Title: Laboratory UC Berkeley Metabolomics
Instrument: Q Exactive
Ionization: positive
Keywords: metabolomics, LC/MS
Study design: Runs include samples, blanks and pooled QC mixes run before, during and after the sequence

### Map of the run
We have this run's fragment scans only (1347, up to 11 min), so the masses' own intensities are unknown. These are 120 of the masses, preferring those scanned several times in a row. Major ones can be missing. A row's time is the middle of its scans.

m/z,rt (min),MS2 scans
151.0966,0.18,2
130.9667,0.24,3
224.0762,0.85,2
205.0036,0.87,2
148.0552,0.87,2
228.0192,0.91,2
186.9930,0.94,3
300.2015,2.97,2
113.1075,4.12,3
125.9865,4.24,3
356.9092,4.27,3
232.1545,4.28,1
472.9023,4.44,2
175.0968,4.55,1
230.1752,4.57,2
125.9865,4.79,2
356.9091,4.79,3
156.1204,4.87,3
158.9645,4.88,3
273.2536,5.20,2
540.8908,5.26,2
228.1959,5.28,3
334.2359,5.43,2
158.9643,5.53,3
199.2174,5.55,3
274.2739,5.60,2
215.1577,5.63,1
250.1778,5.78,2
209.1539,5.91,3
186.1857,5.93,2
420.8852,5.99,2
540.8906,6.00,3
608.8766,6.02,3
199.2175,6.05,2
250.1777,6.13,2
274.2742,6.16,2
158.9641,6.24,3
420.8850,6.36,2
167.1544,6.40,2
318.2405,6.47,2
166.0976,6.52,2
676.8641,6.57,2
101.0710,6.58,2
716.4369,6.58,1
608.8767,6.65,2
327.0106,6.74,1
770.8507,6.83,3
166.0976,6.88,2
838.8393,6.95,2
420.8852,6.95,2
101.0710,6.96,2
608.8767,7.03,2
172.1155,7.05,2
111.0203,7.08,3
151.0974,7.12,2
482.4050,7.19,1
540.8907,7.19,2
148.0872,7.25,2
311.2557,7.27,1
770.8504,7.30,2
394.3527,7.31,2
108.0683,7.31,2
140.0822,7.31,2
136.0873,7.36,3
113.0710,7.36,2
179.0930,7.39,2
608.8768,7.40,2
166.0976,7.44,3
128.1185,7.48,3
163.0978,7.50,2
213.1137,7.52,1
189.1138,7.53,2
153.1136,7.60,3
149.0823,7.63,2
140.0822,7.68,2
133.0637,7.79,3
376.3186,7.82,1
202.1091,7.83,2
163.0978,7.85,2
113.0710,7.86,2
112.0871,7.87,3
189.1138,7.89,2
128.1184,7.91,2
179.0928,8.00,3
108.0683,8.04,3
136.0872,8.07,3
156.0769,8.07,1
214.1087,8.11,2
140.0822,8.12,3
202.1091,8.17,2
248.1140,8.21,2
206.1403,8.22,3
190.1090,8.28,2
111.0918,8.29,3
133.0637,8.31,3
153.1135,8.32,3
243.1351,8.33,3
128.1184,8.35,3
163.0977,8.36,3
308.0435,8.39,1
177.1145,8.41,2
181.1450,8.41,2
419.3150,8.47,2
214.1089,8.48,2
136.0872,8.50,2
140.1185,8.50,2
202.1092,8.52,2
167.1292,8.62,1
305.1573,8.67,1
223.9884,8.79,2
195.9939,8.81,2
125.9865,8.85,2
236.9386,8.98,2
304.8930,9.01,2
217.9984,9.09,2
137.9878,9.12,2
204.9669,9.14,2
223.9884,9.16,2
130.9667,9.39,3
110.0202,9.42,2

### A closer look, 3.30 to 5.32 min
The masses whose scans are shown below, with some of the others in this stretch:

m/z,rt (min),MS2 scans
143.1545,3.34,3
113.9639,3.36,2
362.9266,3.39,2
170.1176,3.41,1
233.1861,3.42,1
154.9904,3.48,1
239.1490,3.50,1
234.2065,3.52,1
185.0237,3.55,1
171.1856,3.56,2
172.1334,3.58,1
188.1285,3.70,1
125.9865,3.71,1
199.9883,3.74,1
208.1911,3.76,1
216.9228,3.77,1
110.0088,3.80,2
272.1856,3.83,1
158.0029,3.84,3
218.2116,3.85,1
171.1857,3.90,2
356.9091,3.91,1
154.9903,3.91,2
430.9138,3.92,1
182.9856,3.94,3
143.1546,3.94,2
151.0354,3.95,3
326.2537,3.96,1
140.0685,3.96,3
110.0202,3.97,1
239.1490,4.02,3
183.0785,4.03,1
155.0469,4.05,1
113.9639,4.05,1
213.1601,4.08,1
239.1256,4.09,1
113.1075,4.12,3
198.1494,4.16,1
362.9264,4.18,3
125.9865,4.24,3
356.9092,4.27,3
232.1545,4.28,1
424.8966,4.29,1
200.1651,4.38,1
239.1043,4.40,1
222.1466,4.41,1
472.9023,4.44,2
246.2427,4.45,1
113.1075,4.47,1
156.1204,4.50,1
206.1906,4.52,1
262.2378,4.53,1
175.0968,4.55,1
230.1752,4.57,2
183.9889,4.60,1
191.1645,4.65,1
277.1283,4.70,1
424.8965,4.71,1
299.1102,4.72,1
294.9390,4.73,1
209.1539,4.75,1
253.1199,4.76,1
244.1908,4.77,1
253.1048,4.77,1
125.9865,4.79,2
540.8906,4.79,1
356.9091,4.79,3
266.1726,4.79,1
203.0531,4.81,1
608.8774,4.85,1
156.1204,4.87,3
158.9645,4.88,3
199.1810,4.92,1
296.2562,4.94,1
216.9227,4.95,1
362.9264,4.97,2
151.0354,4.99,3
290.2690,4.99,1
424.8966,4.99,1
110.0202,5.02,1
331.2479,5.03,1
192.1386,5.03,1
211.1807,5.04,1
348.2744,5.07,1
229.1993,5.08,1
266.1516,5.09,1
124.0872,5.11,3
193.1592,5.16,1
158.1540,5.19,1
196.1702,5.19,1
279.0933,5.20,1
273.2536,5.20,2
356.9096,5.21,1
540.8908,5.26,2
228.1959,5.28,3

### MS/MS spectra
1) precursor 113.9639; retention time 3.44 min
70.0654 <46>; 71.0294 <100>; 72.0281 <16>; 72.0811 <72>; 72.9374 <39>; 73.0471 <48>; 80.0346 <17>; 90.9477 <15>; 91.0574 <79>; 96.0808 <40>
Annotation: Formula: undetermined. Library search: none.

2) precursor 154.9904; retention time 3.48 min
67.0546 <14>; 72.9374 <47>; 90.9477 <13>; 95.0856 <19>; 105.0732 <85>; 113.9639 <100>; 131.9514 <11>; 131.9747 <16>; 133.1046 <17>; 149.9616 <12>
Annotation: Reads as iron adduct ion (FeC4H7N2O+).

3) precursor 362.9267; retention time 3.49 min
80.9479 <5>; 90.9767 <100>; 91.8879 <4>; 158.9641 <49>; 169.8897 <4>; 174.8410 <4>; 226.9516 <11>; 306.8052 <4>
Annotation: Likely salt cluster ion.

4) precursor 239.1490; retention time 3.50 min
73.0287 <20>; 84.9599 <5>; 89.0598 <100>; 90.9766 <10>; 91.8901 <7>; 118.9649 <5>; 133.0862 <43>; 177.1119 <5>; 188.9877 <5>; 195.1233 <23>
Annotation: [M+H]+ of C10H22O6; best candidate, uncertain: pentaethylene glycol, OCCOCCOCCOCCOCCO. Class: Organooxygen compounds.
Peaks: 73.0287 = C3H5O2+ | 89.0598 = C4H9O2+ | 133.0862 = C6H13O3+ | 177.1119 = C8H17O4+ | 195.1233 = C8H19O5+
Structure candidates for C10H22O6 [M+H]+, most likely first: pentaethylene glycol, OCCOCCOCCOCCOCCO: 0.68 | other: 0.32

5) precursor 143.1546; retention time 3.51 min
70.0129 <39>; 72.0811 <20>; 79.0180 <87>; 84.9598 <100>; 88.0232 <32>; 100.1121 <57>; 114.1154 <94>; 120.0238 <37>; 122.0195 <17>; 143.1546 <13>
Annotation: Likely formula C8H18N2 ([M+H]+, ion C8H19N2+). Much of the strong signal is not assigned to this ion.

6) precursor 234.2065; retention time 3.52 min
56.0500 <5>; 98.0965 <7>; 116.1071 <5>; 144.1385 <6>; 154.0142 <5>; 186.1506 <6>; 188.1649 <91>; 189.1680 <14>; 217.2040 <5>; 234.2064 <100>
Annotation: [M+H]+ of C12H27NO3, probably 2-ethoxy-N,N-bis(2-ethoxyethyl)ethanamine, CCOCCN(CCOCC)CCOCC. Class: Organonitrogen compounds.
Peaks: 56.0500 = C3H6N+ | 98.0965 = C6H12N+ | 116.1071 = C6H14NO+ | 144.1385 = C8H18NO+ | 188.1649 = C10H22NO2+ | 234.2064 = C12H28NO3+ (precursor)
Structure candidates for C12H27NO3 [M+H]+, most likely first: 2-ethoxy-N,N-bis(2-ethoxyethyl)ethanamine, CCOCCN(CCOCC)CCOCC: 0.70 | other: 0.30

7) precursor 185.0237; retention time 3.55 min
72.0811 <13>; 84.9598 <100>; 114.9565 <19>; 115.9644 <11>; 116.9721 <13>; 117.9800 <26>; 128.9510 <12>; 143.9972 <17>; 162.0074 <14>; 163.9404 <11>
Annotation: Likely inorganic or metal-containing ion.

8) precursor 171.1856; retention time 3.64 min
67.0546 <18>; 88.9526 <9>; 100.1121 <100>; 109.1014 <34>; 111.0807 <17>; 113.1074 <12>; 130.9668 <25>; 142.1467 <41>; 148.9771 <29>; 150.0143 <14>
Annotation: Likely formula C10H22N2 ([M+H]+, ion C10H23N2+).
Peaks: 67.0546 = C5H7+ | 100.1121 = C6H14N+ | 113.1074 = C6H13N2+

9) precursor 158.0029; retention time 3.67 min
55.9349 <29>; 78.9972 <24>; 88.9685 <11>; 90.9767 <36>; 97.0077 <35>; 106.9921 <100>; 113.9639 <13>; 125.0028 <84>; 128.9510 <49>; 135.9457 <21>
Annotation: Formula: undetermined. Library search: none.

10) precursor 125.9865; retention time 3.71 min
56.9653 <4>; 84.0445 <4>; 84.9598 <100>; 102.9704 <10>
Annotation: Reads as calcium adduct ion (CaC3H4NO2+).

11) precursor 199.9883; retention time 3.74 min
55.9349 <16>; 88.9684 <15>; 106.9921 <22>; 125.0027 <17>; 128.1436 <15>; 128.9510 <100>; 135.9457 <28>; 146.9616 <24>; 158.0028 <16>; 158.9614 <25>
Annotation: Likely inorganic or metal-containing ion.

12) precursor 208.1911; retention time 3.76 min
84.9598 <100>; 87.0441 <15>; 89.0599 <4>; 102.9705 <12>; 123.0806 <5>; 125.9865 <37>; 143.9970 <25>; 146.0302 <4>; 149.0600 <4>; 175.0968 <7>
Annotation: Tentative composition C10H26NO3+. This ion alone may not settle the call. Much of the strong signal is not assigned to this ion.

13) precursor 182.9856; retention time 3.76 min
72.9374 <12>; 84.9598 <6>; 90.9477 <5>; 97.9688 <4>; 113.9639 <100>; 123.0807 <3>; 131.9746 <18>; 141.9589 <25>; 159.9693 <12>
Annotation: Likely inorganic or metal-containing ion.

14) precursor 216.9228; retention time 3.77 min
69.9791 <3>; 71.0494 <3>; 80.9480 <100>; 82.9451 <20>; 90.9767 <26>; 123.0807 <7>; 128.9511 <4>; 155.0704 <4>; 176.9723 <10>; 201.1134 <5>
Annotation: Reads as salt cluster ion (C2O2ClF3Na3+).

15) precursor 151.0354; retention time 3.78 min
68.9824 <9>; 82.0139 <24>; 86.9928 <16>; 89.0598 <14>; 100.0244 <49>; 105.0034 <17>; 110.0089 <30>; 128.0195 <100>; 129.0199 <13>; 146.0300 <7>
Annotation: Reads as magnesium adduct ion (MgC5H7N2O2+).

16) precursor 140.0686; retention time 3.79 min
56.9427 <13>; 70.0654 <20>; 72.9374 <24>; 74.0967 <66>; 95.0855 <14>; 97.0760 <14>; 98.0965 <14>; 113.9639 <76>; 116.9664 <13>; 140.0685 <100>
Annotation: Low-mass fragments fit 70.0654 C4H8N+. Often a marker: 70.0654 (proline immonium); isomers are possible. Formula: undetermined. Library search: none.

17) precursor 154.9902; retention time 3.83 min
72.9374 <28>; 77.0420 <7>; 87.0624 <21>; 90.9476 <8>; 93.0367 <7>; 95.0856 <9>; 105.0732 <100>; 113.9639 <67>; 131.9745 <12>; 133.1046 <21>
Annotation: Reads as iron adduct ion (FeC4H7N2O+).

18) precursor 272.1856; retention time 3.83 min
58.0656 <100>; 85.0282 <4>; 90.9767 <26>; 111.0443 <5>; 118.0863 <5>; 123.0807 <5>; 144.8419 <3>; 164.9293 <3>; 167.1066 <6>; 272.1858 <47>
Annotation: Tentative composition C14H26NO4+.
Peaks: 58.0656 = C3H8N+ | 111.0443 = C6H7O2+ | 118.0863 = C5H12NO2+ | 123.0807 = C8H11O+ | 167.1066 = C10H15O2+ | 272.1858 = C14H26NO4+ (precursor)
Structure candidates for C14H25NO4 [M+H]+, most likely first: 6-prop-2-enoyloxyhexyl 3-(dimethylamino)propanoate, C=CC(=O)OCCCCCCOC(=O)CCN(C)C: 0.10 | other: 0.90

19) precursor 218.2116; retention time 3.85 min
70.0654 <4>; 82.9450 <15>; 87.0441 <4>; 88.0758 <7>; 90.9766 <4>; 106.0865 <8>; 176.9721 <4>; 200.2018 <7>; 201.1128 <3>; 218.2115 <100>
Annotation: The ion is C12H28NO2+. Class: Fatty Acyls.
Peaks: 87.0441 = C4H7O2+ | 200.2018 = C12H26NO+ | 218.2115 = C12H28NO2+ (precursor)

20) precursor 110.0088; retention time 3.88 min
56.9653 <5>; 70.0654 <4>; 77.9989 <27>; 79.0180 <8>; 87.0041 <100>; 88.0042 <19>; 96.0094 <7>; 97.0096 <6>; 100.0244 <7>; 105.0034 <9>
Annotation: Reads as magnesium adduct ion (MgC3H4NO2+).

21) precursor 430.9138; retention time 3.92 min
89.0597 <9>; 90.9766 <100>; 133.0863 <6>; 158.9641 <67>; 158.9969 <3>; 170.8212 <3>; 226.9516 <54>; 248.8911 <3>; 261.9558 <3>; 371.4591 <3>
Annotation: Likely salt cluster ion.

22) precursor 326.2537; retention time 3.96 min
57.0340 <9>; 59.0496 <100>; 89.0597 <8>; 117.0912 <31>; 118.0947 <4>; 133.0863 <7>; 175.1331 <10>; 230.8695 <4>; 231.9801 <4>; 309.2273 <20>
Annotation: [M+NH4]+ of C15H32O6; best candidate, uncertain: PPG (5), CC(O)COC(C)COC(C)COC(C)COC(C)CO. Class: Organooxygen compounds.
Peaks: 57.0340 = C3H5O+ | 59.0496 = C3H7O+ | 89.0597 = C4H9O2+ | 117.0912 = C6H13O2+ | 133.0863 = C6H13O3+ | 175.1331 = C9H19O3+ | 309.2273 = C15H33O6+
Structure candidates for C15H32O6 [M+NH4]+, most likely first: PPG (5), CC(O)COC(C)COC(C)COC(C)COC(C)CO: 0.69 | OCCCOCCCOCCCOCCCOCCCO: 0.09 | CC(O)COCC(C)OC(C)COCC(C)OC(C)CO: 0.03 | other: 0.19

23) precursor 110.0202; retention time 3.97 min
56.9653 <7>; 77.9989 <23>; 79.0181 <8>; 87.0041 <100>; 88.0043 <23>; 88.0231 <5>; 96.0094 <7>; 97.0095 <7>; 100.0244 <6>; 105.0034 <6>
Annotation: Likely inorganic or metal-containing ion.

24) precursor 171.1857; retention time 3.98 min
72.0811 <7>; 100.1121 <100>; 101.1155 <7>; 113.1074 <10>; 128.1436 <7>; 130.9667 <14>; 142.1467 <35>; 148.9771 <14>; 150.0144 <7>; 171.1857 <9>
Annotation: Likely formula C10H22N2 ([M+H]+, ion C10H23N2+).
Peaks: 72.0811 = C4H10N+ | 100.1121 = C6H14N+ | 113.1074 = C6H13N2+ | 128.1436 = C8H18N+ | 171.1857 = C10H23N2+ (precursor)
Structure candidates for C10H22N2 [M+H]+, most likely first: N,N,N',N'-tetraethylethene-1,2-diamine, CCN(C=CN(CC)CC)CC: 0.17 | other: 0.83

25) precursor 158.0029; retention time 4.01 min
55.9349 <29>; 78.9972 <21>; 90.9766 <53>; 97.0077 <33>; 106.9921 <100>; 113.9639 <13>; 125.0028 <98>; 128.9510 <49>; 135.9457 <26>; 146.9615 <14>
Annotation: Formula: undetermined. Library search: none.

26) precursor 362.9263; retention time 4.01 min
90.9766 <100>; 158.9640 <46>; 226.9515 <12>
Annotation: Likely salt cluster ion.

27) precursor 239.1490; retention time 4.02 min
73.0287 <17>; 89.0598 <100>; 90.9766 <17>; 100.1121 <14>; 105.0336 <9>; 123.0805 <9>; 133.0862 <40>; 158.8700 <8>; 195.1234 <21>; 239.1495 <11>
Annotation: [M+H]+ of C10H22O6; best candidate, uncertain: pentaethylene glycol, OCCOCCOCCOCCOCCO. Class: Organooxygen compounds.
Peaks: 73.0287 = C3H5O2+ | 89.0598 = C4H9O2+ | 105.0336 = C7H5O+ | 123.0805 = C8H11O+ | 133.0862 = C6H13O3+ | 195.1234 = C8H19O5+ | 239.1495 = C10H23O6+ (precursor)
Structure candidates for C10H22O6 [M+H]+, most likely first: pentaethylene glycol, OCCOCCOCCOCCOCCO: 0.66 | other: 0.34

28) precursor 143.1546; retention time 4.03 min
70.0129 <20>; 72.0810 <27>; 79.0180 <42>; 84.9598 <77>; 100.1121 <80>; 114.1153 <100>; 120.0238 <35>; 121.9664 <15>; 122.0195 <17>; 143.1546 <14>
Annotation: Likely formula C8H18N2 ([M+H]+, ion C8H19N2+).

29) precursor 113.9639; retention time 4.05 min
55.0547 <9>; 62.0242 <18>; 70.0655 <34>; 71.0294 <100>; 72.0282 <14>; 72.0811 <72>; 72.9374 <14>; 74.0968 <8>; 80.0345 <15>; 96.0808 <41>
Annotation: Formula: undetermined. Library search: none.

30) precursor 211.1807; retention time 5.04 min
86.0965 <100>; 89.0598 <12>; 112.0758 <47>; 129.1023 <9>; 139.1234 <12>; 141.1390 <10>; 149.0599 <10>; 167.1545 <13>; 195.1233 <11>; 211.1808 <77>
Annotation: Likely formula C12H22N2O ([M+H]+, ion C12H23N2O+).
Peaks: 86.0965 = C5H12N+ | 112.0758 = C6H10NO+ | 129.1023 = C6H13N2O+ | 139.1234 = C8H15N2+ | 141.1390 = C8H17N2+ | 167.1545 = C10H19N2+ | 211.1808 = C12H23N2O+ (precursor)
Structure candidates for C12H22N2O [M+H]+, most likely first: N-cyclohexylpiperidine-1-carboxamide, O=C(NC1CCCCC1)N1CCCCC1: 0.14 | other: 0.86

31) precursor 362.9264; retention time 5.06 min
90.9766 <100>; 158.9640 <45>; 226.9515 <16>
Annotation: Likely salt cluster ion.

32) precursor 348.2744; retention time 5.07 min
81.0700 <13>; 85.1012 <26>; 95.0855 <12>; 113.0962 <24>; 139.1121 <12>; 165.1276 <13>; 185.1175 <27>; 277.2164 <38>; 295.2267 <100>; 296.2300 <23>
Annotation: A weak lead: FA 18:1;O3, C18H34O5, [M+NH4]+.
Peaks: 81.0700 = C6H9+ | 85.1012 = C6H13+ | 95.0855 = C7H11+ | 113.0962 = C7H13O+ | 139.1121 = C9H15O+ | 165.1276 = C11H17O+ | 185.1175 = C10H17O3+ | 277.2164 = C18H29O2+ | 295.2267 = C18H31O3+

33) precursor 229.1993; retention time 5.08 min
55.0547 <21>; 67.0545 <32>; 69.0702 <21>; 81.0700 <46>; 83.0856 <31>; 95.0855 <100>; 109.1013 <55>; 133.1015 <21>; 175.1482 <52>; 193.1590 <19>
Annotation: The ion is C13H26NO2+. Class: Fatty Acyls. The selected precursor is its M+1 isotope peak.

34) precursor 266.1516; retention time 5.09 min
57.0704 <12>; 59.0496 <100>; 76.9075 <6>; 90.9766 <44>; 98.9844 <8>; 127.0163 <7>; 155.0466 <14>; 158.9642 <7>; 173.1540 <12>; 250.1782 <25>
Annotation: Tentative composition C13H25KNO2+. This ion alone may not settle the call.
Peaks: 57.0704 = C4H9+ | 59.0496 = C3H7O+ | 98.9844 = C2H4KO2+ | 127.0163 = C4H8KO2+ | 155.0466 = C6H12KO2+ | 173.1540 = C10H21O2+

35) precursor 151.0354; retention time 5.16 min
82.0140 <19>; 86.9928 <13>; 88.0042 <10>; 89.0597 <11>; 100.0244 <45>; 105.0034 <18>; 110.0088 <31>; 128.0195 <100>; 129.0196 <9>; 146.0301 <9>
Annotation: Reads as magnesium adduct ion (MgC5H7N2O2+).

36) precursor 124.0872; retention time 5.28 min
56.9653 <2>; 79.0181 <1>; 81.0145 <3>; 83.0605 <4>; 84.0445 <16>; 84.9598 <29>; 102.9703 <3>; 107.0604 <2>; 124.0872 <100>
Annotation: Tentative composition C6H10N3+. The call may need more than this one scan.

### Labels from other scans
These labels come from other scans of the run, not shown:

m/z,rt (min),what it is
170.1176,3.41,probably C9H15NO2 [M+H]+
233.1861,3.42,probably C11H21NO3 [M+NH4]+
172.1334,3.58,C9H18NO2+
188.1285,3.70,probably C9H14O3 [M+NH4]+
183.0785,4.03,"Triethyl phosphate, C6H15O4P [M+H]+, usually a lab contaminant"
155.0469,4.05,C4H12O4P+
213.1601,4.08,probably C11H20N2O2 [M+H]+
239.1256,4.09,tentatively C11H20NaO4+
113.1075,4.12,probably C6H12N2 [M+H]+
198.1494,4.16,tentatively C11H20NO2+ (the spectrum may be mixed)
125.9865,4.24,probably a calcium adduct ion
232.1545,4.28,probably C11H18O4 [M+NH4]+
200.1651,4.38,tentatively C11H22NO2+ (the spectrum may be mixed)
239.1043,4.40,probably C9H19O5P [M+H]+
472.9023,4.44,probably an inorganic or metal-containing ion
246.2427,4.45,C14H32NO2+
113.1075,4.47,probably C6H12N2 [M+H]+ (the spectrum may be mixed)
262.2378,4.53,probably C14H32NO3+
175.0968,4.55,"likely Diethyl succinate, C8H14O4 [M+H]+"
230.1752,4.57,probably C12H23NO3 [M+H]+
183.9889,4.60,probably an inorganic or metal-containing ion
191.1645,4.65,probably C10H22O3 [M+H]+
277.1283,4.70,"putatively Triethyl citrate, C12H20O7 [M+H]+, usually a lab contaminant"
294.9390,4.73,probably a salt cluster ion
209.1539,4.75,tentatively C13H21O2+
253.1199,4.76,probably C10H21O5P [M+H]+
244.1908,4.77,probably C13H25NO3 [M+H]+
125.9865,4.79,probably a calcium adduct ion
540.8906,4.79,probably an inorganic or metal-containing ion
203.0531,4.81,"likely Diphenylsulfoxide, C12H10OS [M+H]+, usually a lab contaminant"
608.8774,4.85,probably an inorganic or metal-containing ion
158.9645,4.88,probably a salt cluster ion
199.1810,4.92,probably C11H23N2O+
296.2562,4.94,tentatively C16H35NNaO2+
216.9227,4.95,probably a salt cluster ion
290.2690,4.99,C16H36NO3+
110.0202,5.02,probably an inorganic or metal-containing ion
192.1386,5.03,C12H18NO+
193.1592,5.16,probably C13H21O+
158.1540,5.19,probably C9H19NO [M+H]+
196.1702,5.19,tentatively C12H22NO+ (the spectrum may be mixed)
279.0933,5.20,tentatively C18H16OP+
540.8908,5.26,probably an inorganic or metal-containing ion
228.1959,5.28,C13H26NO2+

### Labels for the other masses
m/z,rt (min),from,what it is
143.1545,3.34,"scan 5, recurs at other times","probably C8H18N2 [M+H]+ (the spectrum may be mixed) (perhaps background, or a peak's tail)"
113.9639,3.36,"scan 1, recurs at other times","no label (perhaps background, or a peak's tail)"
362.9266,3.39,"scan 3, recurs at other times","probably a salt cluster ion (perhaps background, or a peak's tail)"
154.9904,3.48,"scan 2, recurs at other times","probably an iron adduct ion (perhaps background, or a peak's tail)"
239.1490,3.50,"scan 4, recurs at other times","tentatively pentaethylene glycol, C10H22O6 [M+H]+, usually a lab contaminant (perhaps background, or a peak's tail)"
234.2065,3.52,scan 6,"likely 2-ethoxy-N,N-bis(2-ethoxyethyl)ethanamine, C12H27NO3 [M+H]+, usually a lab contaminant"
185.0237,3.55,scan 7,probably an inorganic or metal-containing ion
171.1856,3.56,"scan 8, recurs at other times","probably C10H22N2 [M+H]+ (perhaps background, or a peak's tail)"
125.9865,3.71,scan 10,probably a calcium adduct ion
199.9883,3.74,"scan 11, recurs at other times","probably an inorganic or metal-containing ion (perhaps background, or a peak's tail)"
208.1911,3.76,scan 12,tentatively C10H26NO3+ (the spectrum may be mixed)
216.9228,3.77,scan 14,probably a salt cluster ion
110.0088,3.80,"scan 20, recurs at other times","probably a magnesium adduct ion (perhaps background, or a peak's tail)"
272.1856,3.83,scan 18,tentatively C14H26NO4+
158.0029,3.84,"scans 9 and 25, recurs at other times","no label (perhaps background, or a peak's tail)"
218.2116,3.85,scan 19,C12H28NO2+
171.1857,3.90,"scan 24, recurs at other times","probably C10H22N2 [M+H]+ (perhaps background, or a peak's tail)"
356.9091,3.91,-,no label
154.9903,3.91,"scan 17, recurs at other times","probably an iron adduct ion (perhaps background, or a peak's tail)"
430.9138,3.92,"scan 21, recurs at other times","probably a salt cluster ion (perhaps background, or a peak's tail)"
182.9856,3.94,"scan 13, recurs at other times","probably an inorganic or metal-containing ion (perhaps background, or a peak's tail)"
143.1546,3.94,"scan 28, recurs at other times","probably C8H18N2 [M+H]+ (perhaps background, or a peak's tail)"
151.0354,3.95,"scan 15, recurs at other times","probably a magnesium adduct ion (perhaps background, or a peak's tail)"
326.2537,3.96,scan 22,"tentatively PPG (5), C15H32O6 [M+NH4]+, usually a lab contaminant"
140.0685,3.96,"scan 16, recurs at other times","no label (perhaps background, or a peak's tail)"
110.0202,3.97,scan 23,probably an inorganic or metal-containing ion
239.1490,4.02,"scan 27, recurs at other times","tentatively pentaethylene glycol, C10H22O6 [M+H]+, usually a lab contaminant (perhaps background, or a peak's tail)"
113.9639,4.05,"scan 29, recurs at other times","no label (perhaps background, or a peak's tail)"
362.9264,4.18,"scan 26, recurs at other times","probably a salt cluster ion (perhaps background, or a peak's tail)"
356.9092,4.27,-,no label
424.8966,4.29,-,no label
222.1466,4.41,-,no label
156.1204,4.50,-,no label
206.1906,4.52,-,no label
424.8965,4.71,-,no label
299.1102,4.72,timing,"probably [M+Na]+ of the molecule that gives 277.1283 (putatively Triethyl citrate), usually a lab contaminant"
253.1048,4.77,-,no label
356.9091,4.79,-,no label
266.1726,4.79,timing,probably [M+Na]+ of the molecule that gives 244.1908 (C13H25NO3)
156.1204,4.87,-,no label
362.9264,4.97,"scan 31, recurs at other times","probably a salt cluster ion (perhaps background, or a peak's tail)"
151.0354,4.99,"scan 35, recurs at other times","probably a magnesium adduct ion (perhaps background, or a peak's tail)"
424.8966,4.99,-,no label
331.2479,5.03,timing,probably [M+H]+ of the molecule that gives 348.2744 (tentatively FA 18:1;O3)
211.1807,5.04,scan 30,probably C12H22N2O [M+H]+
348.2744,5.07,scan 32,"tentatively FA 18:1;O3, C18H34O5 [M+NH4]+"
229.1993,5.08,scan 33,perhaps an isotope peak of C13H26NO2+
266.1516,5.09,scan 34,tentatively C13H25KNO2+
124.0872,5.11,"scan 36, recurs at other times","tentatively C6H10N3+ (perhaps background, or a peak's tail)"
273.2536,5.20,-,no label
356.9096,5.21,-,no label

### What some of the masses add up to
- At 4.70 min, 2 masses probably come from one molecule, putatively Triethyl citrate (C12H20O7), usually a lab contaminant: 277.1283 [M+H]+ and 299.1102 [M+Na]+.
- At 4.77 min, 2 masses probably come from one molecule, C13H25NO3: 244.1908 [M+H]+ and 266.1726 [M+Na]+.
- At 5.07 min, 2 masses probably come from one molecule, tentatively FA 18:1;O3 (C18H34O5): 348.2744 [M+NH4]+ and 331.2479 [M+H]+.